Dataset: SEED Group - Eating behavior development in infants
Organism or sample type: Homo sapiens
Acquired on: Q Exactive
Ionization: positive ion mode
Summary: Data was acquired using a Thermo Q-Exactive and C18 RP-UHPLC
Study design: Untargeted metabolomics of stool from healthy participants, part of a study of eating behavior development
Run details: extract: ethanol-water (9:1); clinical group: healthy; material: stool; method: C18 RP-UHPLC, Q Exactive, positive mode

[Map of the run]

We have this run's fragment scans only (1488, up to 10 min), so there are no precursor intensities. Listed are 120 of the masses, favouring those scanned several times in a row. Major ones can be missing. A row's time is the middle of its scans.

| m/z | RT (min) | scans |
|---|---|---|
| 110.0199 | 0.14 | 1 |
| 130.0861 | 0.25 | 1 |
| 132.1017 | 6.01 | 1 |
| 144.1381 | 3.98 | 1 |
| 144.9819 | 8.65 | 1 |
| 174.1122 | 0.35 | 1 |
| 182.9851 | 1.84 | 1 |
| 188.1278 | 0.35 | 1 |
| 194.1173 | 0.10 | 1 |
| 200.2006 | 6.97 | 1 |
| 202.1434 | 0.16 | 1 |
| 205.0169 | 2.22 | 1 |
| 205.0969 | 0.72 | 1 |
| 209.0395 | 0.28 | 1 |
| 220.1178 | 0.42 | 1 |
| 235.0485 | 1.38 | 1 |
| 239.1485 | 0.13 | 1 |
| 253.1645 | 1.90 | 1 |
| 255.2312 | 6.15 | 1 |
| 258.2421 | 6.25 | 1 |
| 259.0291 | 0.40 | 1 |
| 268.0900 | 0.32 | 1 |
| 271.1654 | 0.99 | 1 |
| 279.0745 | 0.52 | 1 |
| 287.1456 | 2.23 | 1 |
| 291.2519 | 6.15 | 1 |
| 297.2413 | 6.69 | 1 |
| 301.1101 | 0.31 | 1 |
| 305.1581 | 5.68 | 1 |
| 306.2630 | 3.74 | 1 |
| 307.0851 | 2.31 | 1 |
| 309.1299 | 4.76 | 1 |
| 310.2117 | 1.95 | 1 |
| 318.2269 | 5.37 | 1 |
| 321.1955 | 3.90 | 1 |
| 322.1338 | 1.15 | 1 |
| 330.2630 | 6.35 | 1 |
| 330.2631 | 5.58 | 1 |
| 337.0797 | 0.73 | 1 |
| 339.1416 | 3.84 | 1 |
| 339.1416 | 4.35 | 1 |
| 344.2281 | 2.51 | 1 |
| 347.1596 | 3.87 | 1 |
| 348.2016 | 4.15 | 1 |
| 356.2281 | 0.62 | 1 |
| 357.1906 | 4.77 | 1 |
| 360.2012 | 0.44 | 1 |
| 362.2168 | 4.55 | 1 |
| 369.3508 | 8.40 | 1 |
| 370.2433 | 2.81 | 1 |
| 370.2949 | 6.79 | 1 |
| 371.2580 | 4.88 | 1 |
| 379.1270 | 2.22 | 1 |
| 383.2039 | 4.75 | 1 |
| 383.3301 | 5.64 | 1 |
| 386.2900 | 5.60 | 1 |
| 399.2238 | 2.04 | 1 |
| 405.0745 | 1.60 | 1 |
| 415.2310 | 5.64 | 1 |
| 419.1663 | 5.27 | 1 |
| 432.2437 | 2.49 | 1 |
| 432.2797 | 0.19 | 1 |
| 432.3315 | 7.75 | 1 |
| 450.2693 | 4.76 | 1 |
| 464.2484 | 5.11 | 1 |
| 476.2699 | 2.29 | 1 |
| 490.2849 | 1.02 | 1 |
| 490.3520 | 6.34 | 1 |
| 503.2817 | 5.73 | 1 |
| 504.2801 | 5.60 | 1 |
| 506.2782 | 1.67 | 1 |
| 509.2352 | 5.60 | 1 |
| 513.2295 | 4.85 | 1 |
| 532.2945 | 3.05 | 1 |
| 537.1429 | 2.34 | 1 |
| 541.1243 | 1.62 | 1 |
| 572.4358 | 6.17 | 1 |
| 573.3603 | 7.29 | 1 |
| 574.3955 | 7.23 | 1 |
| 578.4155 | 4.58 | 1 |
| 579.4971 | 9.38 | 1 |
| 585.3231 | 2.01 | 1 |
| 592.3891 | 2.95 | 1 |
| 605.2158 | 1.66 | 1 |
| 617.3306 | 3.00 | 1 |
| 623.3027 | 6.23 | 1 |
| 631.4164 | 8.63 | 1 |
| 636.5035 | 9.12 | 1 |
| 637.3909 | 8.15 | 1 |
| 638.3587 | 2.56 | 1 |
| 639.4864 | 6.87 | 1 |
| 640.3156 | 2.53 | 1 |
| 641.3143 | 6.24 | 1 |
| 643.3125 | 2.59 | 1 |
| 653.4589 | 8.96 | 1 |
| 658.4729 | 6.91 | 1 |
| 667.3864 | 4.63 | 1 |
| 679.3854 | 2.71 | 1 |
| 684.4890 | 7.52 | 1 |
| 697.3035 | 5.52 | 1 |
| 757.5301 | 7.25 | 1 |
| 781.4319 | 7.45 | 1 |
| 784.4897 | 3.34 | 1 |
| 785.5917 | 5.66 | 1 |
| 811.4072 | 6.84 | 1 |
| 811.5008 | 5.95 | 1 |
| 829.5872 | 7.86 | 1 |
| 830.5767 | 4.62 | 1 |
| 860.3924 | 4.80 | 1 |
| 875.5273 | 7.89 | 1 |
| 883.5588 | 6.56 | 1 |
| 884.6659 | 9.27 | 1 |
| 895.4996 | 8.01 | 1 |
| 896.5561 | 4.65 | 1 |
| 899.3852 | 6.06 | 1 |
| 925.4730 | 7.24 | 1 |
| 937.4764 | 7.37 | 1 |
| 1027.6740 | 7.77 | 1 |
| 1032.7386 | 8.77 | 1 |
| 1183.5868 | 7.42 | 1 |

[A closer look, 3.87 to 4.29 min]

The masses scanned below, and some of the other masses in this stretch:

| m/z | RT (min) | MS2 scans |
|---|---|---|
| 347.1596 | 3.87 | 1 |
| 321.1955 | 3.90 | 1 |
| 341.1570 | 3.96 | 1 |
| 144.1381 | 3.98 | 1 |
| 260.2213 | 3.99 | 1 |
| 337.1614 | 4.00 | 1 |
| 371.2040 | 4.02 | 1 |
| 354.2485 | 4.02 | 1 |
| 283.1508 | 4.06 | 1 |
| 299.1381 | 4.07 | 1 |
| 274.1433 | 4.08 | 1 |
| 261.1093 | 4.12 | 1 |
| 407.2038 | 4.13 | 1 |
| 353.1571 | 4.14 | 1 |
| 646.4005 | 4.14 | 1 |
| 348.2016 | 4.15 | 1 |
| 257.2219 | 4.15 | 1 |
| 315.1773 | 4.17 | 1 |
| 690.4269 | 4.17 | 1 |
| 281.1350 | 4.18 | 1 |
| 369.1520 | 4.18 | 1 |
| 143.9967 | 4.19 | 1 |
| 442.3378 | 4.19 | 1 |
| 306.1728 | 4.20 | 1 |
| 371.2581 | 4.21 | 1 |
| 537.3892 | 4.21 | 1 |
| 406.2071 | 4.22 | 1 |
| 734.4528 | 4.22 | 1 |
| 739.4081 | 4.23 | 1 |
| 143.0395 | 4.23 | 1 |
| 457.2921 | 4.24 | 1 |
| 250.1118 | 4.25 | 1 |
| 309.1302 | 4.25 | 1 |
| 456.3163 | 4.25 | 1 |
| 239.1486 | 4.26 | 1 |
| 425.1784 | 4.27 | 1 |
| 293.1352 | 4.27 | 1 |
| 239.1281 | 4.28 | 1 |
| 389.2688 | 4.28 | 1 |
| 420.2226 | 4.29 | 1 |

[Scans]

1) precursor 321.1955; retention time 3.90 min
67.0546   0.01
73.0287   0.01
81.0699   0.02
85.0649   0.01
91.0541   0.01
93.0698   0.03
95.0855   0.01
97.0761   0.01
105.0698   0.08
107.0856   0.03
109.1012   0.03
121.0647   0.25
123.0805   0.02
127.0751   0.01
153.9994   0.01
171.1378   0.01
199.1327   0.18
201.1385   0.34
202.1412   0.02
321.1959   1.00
Best ion formula, uncertain: C21H25N2O+. Confidence 0.65.
Peak formulas, by exact mass:
321.1959 C21H25N2O+ precursor
201.1385 C13H17N2+
123.0805 C8H11O+
121.0647 C8H9O+
109.1012 C8H13+
107.0856 C8H11+
105.0698 C8H9+
93.0698 C7H9+
81.0699 C6H9+
67.0546 C5H7+

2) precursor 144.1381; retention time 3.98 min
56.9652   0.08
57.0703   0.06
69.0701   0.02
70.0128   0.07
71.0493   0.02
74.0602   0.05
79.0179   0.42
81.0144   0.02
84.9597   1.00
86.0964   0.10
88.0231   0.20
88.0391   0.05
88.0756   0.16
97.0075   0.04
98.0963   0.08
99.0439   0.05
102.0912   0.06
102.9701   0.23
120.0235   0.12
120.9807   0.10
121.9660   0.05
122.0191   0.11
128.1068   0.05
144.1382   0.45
Likely formula C8H17NO ([M+H]+, ion C8H18NO+). Some main peaks are unassigned, so the spectrum may be mixed.

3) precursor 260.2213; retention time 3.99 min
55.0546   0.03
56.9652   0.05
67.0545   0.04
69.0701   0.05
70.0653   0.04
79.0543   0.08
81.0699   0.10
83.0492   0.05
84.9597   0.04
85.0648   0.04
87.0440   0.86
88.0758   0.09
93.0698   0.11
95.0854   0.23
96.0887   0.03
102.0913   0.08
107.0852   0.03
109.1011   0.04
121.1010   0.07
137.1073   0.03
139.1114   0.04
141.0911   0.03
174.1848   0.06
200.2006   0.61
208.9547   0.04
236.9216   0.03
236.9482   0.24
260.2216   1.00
Best ion formula, uncertain: C14H30NO3+. Confidence 0.54.
Candidates for C14H29NO3 [M+H]+, with the chance of each:
CCCCCCCCN(CCO)CCOC(C)=O (in silico), p=0.11
other, p=0.89
Peak formulas, by exact mass:
260.2216 C14H30NO3+ precursor
200.2006 C12H26NO+ (loss of C2H4O2)
174.1848 C10H24NO+ (loss of C4H6O2)
139.1114 C9H15O+
121.1010 C9H13+
109.1011 C8H13+
102.0913 C5H12NO+
95.0854 C7H11+
93.0698 C7H9+
88.0758 C4H10NO+
87.0440 C4H7O2+
85.0648 C5H9O+
83.0492 C5H7O+
81.0699 C6H9+
79.0543 C6H7+
70.0653 C4H8N+
69.0701 C5H9+
67.0545 C5H7+

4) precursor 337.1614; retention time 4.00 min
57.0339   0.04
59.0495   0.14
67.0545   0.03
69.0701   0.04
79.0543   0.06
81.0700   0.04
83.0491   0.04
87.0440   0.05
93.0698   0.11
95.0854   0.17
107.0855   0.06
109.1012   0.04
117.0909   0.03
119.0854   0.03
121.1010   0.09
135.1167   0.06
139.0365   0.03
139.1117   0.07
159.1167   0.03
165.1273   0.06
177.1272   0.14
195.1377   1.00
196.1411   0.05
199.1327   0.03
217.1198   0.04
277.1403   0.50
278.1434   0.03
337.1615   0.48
Likely formula C16H26O6 ([M+Na]+, ion C16H26NaO6+). Confidence 0.89.
Peak formulas, by exact mass:
337.1615 C16H26NaO6+ precursor
277.1403 C14H22NaO4+ (loss of C2H4O2)
217.1198 C12H18NaO2+
195.1377 C12H19O2+
177.1272 C12H17O+
165.1273 C11H17O+
139.1117 C9H15O+
135.1167 C10H15+
121.1010 C9H13+
107.0855 C8H11+
95.0854 C7H11+
93.0698 C7H9+
87.0440 C4H7O2+
83.0491 C5H7O+
81.0700 C6H9+
79.0543 C6H7+
59.0495 C3H7O+

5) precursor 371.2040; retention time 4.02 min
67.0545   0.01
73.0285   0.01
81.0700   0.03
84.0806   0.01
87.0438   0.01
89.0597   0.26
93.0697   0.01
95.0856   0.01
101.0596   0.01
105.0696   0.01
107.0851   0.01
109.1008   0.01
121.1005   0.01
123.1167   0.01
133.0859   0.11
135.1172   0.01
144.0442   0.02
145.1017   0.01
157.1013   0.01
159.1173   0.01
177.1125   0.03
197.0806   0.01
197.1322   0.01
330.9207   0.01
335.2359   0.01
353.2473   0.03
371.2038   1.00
Best ion formula, uncertain: C22H28NO4+. The selected precursor is its M+1 isotope peak. Confidence 0.64.

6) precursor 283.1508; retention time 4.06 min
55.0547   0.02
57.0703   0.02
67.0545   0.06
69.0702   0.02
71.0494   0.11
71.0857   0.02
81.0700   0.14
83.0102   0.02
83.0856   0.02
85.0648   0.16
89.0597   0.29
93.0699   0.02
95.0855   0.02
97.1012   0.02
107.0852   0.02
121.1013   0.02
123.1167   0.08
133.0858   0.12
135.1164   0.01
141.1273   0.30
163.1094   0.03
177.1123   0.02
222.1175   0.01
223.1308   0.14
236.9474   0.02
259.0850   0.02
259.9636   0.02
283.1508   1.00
Best ion formula, uncertain: C13H24NaO5+. Confidence 0.83.
Peak formulas, by exact mass:
283.1508 C13H24NaO5+ precursor
223.1308 C11H20NaO3+ (loss of C2H4O2)
177.1123 C8H17O4+
163.1094 C9H16NaO+
141.1273 C9H17O+
135.1164 C10H15+
123.1167 C9H15+
121.1013 C9H13+
107.0852 C8H11+
97.1012 C7H13+
95.0855 C7H11+
93.0699 C7H9+
89.0597 C4H9O2+
85.0648 C5H9O+
83.0856 C6H11+
83.0102 C2H4NaO2+
81.0700 C6H9+
71.0857 C5H11+
71.0494 C4H7O+
69.0702 C5H9+
67.0545 C5H7+
57.0703 C4H9+
55.0547 C4H7+

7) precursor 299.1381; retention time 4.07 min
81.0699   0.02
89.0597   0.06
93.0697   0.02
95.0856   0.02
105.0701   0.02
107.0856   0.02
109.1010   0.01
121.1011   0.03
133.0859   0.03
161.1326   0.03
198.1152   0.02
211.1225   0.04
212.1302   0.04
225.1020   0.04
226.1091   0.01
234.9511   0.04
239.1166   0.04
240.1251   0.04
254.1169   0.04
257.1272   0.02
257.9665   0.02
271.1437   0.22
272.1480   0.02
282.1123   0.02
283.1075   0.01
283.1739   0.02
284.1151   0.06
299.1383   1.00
Likely formula C17H18N2O3 ([M+H]+, ion C17H19N2O3+). Confidence 0.84.
Peak formulas, by exact mass:
299.1383 C17H19N2O3+ precursor
284.1151 C16H16N2O3+•
283.1075 C16H15N2O3+ (loss of CH4)
282.1123 C17H16NO3+ (loss of NH3)
271.1437 C16H19N2O2+ (loss of CO)
257.1272 C15H17N2O2+ (loss of C2H2O)
254.1169 C16H16NO2+ (loss of CH3NO)
240.1251 C15H16N2O+•
239.1166 C15H15N2O+ (loss of C2H4O2)
225.1020 C14H13N2O+ (loss of C3H6O2)
212.1302 C14H16N2+•
211.1225 C14H15N2+ (loss of C3H4O3)
121.1011 C9H13+
109.1010 C8H13+
107.0856 C8H11+
105.0701 C8H9+
95.0856 C7H11+
93.0697 C7H9+
81.0699 C6H9+

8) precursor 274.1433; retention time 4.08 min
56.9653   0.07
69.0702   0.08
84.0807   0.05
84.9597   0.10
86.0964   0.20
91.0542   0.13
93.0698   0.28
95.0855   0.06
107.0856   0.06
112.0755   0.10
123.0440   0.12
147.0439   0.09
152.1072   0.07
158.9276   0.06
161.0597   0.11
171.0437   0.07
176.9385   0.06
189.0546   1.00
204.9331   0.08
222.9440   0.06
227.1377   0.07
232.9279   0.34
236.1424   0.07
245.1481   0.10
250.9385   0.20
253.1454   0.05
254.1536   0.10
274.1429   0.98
[M+H]+ of C16H19NO3; a weak lead is O=C(C=CC=Cc1ccc(O)c(O)c1)N1CCCCC1 or something close to it. Confidence 0.51.
Candidates for C16H19NO3 [M+H]+, with the chance of each:
O=C(C=CC=Cc1ccc(O)c(O)c1)N1CCCCC1, p=0.41
other, p=0.59
Peak formulas, by exact mass:
274.1429 C16H20NO3+ precursor
189.0546 C11H9O3+ (loss of C5H11N)
171.0437 C11H7O2+
161.0597 C10H9O2+
152.1072 C9H14NO+
147.0439 C9H7O2+
123.0440 C7H7O2+
112.0755 C6H10NO+
107.0856 C8H11+
95.0855 C7H11+
93.0698 C7H9+
91.0542 C7H7+
86.0964 C5H12N+
84.0807 C5H10N+
69.0702 C5H9+

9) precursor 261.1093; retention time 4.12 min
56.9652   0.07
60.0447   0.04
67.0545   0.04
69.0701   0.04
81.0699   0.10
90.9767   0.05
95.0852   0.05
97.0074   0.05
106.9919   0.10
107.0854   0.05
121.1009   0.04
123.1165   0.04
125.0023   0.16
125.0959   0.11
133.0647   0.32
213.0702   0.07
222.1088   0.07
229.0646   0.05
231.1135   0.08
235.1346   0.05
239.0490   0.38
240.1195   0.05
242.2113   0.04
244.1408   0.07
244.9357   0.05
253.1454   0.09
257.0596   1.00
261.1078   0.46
Fragments with one fitting formula: 125.0959 C8H13O+, 107.0854 C8H11+, 81.0699 C6H9+. No confident formula. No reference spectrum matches.

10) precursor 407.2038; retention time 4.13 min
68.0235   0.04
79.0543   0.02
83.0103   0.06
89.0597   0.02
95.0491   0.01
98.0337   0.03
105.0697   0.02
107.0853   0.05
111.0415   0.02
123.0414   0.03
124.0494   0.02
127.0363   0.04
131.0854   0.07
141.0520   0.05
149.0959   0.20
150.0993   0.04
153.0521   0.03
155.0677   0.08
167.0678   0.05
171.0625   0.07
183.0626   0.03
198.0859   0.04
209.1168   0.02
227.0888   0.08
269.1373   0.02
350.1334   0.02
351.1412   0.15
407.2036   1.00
Likely formula C20H32O7 ([M+Na]+, ion C20H32NaO7+). Confidence 0.75.
Peak formulas, by exact mass:
407.2036 C20H32NaO7+ precursor
351.1412 C16H24NaO7+ (loss of C4H8)
350.1334 C16H23NaO7+•
269.1373 C14H21O5+
227.0888 C9H16NaO5+
209.1168 C12H17O3+
183.0626 C7H12NaO4+
171.0625 C6H12NaO4+
167.0678 C7H12NaO3+
155.0677 C6H12NaO3+
153.0521 C6H10NaO3+
149.0959 C10H13O+
141.0520 C5H10NaO3+
131.0854 C10H11+
127.0363 C4H8NaO3+
123.0414 C5H8NaO2+
111.0415 C4H8NaO2+
107.0853 C8H11+
105.0697 C8H9+
95.0491 C6H7O+
89.0597 C4H9O2+
83.0103 C2H4NaO2+
79.0543 C6H7+

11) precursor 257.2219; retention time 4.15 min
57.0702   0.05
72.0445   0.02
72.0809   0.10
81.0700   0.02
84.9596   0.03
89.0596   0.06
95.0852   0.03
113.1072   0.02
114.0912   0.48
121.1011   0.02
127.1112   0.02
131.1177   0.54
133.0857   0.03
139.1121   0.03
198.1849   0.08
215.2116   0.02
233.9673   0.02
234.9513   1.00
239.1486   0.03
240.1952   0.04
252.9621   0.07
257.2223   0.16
Likely formula C14H28N2O2 ([M+H]+, ion C14H29N2O2+). Confidence 0.99.
Candidates for C14H28N2O2 [M+H]+, with the chance of each:
CCCCCCCC(=O)NCCCCNC(C)=O (in silico), p=0.17
other, p=0.83
Peak formulas, by exact mass:
257.2223 C14H29N2O2+ precursor
240.1952 C14H26NO2+ (loss of NH3)
198.1849 C12H24NO+ (loss of C2H5NO)
131.1177 C6H15N2O+
114.0912 C6H12NO+
72.0809 C4H10N+
57.0702 C4H9+

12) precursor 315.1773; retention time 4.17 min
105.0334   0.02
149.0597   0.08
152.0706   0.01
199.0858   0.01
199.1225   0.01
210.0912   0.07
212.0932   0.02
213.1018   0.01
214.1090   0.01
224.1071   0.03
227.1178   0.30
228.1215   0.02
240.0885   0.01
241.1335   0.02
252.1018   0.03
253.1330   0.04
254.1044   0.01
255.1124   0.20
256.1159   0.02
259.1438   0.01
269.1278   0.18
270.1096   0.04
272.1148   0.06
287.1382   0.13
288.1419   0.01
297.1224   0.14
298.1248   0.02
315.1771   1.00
Probably not a sample metabolite as such: calcium adduct ion, CaC14H31N2OS+. Confidence 0.59.

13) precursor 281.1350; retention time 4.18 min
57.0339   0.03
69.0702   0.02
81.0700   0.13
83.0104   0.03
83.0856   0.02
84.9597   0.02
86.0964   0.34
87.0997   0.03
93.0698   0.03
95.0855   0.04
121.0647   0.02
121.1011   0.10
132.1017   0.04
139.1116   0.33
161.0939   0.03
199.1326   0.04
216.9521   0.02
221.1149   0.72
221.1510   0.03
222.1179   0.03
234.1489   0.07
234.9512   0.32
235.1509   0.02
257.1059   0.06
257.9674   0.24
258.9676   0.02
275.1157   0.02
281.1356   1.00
Losses from the precursor: C2H4O2 to 221.1149. Fragments with one fitting formula: 139.1116 C9H15O+, 132.1017 C6H14NO2+, 121.1011 C9H13+, 95.0855 C7H11+, 86.0964 C5H12N+, 81.0700 C6H9+. No confident formula. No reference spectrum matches.

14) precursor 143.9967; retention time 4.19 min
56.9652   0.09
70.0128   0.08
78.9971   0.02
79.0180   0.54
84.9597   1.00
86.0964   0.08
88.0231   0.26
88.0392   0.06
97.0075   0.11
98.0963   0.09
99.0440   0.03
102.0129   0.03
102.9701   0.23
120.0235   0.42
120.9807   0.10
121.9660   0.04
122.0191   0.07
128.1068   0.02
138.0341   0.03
Likely inorganic or metal-containing ion. A better scan would help confirm this. Confidence 0.78.

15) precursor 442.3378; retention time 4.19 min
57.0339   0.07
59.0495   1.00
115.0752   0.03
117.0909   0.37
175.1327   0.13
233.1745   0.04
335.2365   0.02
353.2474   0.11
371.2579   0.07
Likely PPG (7), CC(O)COC(C)COC(C)COC(C)COC(C)COC(C)COC(C)CO (C21H44O8, [M+NH4]+). Confidence 0.85.
Candidates for C21H44O8 [M+NH4]+, with the chance of each:
PPG (7), CC(O)COC(C)COC(C)COC(C)COC(C)COC(C)COC(C)CO, p=0.85
CC(O)COCC(C)OCC(C)OCC(C)OCC(C)OCC(C)OCC(C)O, p=0.03
other, p=0.12
Peak formulas, by exact mass:
175.1327 C9H19O3+
117.0909 C6H13O2+
59.0495 C3H7O+
57.0339 C3H5O+

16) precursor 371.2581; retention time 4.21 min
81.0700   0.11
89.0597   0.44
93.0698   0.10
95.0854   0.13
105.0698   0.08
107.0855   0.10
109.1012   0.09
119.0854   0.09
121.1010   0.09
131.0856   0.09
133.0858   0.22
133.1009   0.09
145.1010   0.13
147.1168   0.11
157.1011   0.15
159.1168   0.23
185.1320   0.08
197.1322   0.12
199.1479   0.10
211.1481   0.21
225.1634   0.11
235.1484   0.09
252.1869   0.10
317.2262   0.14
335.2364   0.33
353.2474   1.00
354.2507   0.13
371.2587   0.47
Likely formula C24H38O5 ([M+H-2H2O]+, ion C24H35O3+). Confidence 0.78. Class: Steroids and steroid derivatives.
Candidates for C24H38O5 [M+H-2H2O]+, with the chance of each:
CC(CCC(=O)O)C1CCC2C3C(=CC(O)C12C)C1(C)CCC(O)CC1CC3O, p=0.12
CC(CCC(=O)O)C1CCC2C3C(=O)C(O)C4CC(O)CCC4(C)C3CCC12C, p=0.10
CC(CCC(=O)O)C1CCC2C3C(O)C=C4CC(O)CCC4(C)C3C(O)CC12C, p=0.03
other, p=0.75
Peak formulas, by exact mass:
371.2587 C24H35O3+ precursor
353.2474 C24H33O2+ (loss of H2O)
335.2364 C24H31O+ (loss of 2 H2O)
317.2262 C24H29+ (loss of 3 H2O)
252.1869 C19H24+•
225.1634 C17H21+
211.1481 C16H19+
199.1479 C15H19+
197.1322 C15H17+
185.1320 C14H17+
159.1168 C12H15+
157.1011 C12H13+
147.1168 C11H15+
145.1010 C11H13+
131.0856 C10H11+
121.1010 C9H13+
119.0854 C9H11+
109.1012 C8H13+
107.0855 C8H11+
105.0698 C8H9+
95.0854 C7H11+
93.0698 C7H9+
81.0700 C6H9+

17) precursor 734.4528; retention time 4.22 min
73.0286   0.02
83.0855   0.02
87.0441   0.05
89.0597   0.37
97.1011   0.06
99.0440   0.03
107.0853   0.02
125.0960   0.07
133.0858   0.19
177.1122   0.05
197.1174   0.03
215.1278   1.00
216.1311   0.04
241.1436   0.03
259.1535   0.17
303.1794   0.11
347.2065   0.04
Likely formula C33H64O16 ([M+NH4]+, ion C33H68NO16+). Confidence 0.86.
Peak formulas, by exact mass:
347.2065 C17H31O7+
303.1794 C15H27O6+
259.1535 C13H23O5+
215.1278 C11H19O4+
177.1122 C8H17O4+
125.0960 C8H13O+
97.1011 C7H13+
89.0597 C4H9O2+
87.0441 C4H7O2+

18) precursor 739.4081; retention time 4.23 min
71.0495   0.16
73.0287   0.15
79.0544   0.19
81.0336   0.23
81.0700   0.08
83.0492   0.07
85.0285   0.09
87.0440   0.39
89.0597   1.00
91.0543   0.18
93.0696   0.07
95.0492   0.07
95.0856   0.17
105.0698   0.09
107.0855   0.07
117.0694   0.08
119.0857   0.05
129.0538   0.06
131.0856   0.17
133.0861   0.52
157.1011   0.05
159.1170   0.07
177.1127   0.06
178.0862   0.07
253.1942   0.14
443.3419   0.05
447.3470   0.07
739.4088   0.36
Comes out with scan 17, and together they fit one molecule, C33H64O16, as [M+NH4]+ there and [M+Na]+ here. So this ion is probably C33H64NaO16+.
Peak formulas, by exact mass:
739.4088 C33H64NaO16+ precursor
253.1942 C19H25+
177.1127 C8H17O4+
159.1170 C12H15+
157.1011 C12H13+
131.0856 C10H11+
129.0538 C6H9O3+
119.0857 C9H11+
117.0694 C9H9+
107.0855 C8H11+
105.0698 C8H9+
95.0856 C7H11+
95.0492 C6H7O+
93.0696 C7H9+
91.0543 C7H7+
89.0597 C4H9O2+
87.0440 C4H7O2+
85.0285 C4H5O2+
83.0492 C5H7O+
81.0700 C6H9+
81.0336 C5H5O+
79.0544 C6H7+
73.0287 C3H5O2+
71.0495 C4H7O+

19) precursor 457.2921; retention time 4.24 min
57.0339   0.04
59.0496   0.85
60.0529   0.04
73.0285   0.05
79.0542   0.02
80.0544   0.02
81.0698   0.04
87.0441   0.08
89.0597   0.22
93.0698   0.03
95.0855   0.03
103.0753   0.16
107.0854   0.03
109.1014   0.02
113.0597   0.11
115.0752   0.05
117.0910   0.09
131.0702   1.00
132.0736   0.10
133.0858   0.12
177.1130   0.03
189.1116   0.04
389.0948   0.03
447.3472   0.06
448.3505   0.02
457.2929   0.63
Best ion formula, uncertain: C26H42NaO5+. Another ion of the same compound would help confirm this. Confidence 0.57.
Peak formulas, by exact mass:
457.2929 C26H42NaO5+ precursor
131.0702 C6H11O3+
117.0910 C6H13O2+
115.0752 C6H11O2+
113.0597 C6H9O2+
103.0753 C5H11O2+
87.0441 C4H7O2+
73.0285 C3H5O2+
59.0496 C3H7O+

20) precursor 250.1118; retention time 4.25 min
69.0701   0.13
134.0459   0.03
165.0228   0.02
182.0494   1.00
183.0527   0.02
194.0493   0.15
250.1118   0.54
Tentatively N-(3-methylbut-2-enyl)-2-methylsulfanyl-7H-purin-6-amine, CSc1nc(NCC=C(C)C)c2[nH]cnc2n1 (C11H15N5S, [M+H]+). Confidence 0.62.
Candidates for C11H15N5S [M+H]+, with the chance of each:
N-(3-methylbut-2-enyl)-2-methylsulfanyl-7H-purin-6-amine, CSc1nc(NCC=C(C)C)c2[nH]cnc2n1, p=0.62
other, p=0.38
Peak formulas, by exact mass:
250.1118 C11H16N5S+ precursor
194.0493 C7H8N5S+ (loss of C4H8)
182.0494 C6H8N5S+ (loss of C5H8)
69.0701 C5H9+

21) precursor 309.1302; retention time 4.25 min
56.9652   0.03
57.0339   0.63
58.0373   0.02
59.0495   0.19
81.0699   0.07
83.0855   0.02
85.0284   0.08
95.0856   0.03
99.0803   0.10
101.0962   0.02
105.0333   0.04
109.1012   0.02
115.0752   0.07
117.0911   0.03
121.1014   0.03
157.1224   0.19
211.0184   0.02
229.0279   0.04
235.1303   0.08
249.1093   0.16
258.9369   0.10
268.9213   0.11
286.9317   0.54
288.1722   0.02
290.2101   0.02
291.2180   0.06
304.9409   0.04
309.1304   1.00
Best ion formula, uncertain: C14H22NaO6+. Confidence 0.62.
Peak formulas, by exact mass:
309.1304 C14H22NaO6+ precursor
249.1093 C12H18NaO4+ (loss of C2H4O2)
235.1303 C12H20NaO3+ (loss of C2H2O3)
157.1224 C9H17O2+
121.1014 C9H13+
117.0911 C6H13O2+
115.0752 C6H11O2+
105.0333 C7H5O+
99.0803 C6H11O+
95.0856 C7H11+
85.0284 C4H5O2+
81.0699 C6H9+
59.0495 C3H7O+
57.0339 C3H5O+

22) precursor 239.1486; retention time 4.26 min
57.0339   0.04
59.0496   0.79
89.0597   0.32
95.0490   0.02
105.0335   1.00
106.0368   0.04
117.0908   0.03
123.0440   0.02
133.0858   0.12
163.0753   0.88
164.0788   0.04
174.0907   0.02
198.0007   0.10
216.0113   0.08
Tentatively pentaethylene glycol, OCCOCCOCCOCCOCCO (C10H22O6, [M+H]+). Confidence 0.52.
Candidates for C10H22O6 [M+H]+, with the chance of each:
pentaethylene glycol, OCCOCCOCCOCCOCCO, p=0.52
other, p=0.48
Peak formulas, by exact mass:
105.0335 C7H5O+
89.0597 C4H9O2+
59.0496 C3H7O+

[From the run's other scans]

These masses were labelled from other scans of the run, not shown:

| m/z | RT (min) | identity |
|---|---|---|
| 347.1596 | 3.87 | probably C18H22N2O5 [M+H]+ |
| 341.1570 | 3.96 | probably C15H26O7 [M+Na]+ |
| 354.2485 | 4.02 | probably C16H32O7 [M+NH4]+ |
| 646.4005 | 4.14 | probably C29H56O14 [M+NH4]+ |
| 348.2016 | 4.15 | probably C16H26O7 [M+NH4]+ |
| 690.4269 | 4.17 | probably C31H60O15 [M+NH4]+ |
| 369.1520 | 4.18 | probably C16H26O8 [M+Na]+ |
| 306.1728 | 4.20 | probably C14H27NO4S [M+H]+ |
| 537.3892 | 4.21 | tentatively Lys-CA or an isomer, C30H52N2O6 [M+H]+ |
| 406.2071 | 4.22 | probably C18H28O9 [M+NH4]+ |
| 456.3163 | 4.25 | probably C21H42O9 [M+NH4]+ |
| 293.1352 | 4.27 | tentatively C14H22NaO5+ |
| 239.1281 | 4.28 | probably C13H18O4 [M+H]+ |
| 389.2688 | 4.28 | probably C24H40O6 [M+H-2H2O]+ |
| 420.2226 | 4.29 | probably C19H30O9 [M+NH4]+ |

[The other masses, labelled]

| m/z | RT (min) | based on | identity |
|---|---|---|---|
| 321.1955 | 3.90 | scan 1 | tentatively C21H25N2O+ |
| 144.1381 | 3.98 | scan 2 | probably C8H17NO [M+H]+ (the spectrum may be mixed) |
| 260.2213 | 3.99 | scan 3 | tentatively C14H30NO3+ |
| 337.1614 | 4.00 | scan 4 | probably C16H26O6 [M+Na]+ |
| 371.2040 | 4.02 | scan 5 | perhaps an isotope peak of C22H28NO4+ |
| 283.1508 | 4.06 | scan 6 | tentatively C13H24NaO5+ |
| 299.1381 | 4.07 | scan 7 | probably C17H18N2O3 [M+H]+ |
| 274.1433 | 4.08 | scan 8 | tentatively O=C(C=CC=Cc1ccc(O)c(O)c1)N1CCCCC1 or an isomer, C16H19NO3 [M+H]+ |
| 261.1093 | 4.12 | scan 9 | unlabelled |
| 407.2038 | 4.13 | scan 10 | probably C20H32O7 [M+Na]+ |
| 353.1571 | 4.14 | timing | probably [M+Na]+ of the molecule that gives 348.2016 (C16H26O7) |
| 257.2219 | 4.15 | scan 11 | probably C14H28N2O2 [M+H]+ |
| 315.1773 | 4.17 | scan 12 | probably a calcium adduct ion |
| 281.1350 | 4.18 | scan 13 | unlabelled |
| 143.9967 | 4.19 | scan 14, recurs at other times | probably an inorganic or metal-containing ion (perhaps background, or a peak's tail) |
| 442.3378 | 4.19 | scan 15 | likely PPG (7), C21H44O8 [M+NH4]+, usually a lab contaminant |
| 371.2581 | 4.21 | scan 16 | probably C24H38O5 [M+H-2H2O]+ |
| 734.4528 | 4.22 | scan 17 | probably C33H64O16 [M+NH4]+ |
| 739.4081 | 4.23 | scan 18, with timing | probably [M+Na]+ of the molecule that gives 734.4528 (C33H64O16) |
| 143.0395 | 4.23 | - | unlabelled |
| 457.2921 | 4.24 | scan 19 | tentatively C26H42NaO5+ |
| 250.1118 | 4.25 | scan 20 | tentatively N-(3-methylbut-2-enyl)-2-methylsulfanyl-7H-purin-6-amine, C11H15N5S [M+H]+ |
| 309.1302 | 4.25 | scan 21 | tentatively C14H22NaO6+ |
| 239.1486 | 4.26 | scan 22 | tentatively pentaethylene glycol, C10H22O6 [M+H]+, usually a lab contaminant |
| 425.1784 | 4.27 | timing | probably [M+Na]+ of the molecule that gives 420.2226 (C19H30O9) |

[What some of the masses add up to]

- At 4.15 min, 2 masses probably come from one molecule, C16H26O7: 348.2016 [M+NH4]+ and 353.1571 [M+Na]+.
- At 4.22 min, 2 masses probably come from one molecule, C33H64O16: 734.4528 [M+NH4]+ and 739.4081 [M+Na]+.
- At 4.29 min, 2 masses probably come from one molecule, C19H30O9: 420.2226 [M+NH4]+ and 425.1784 [M+Na]+.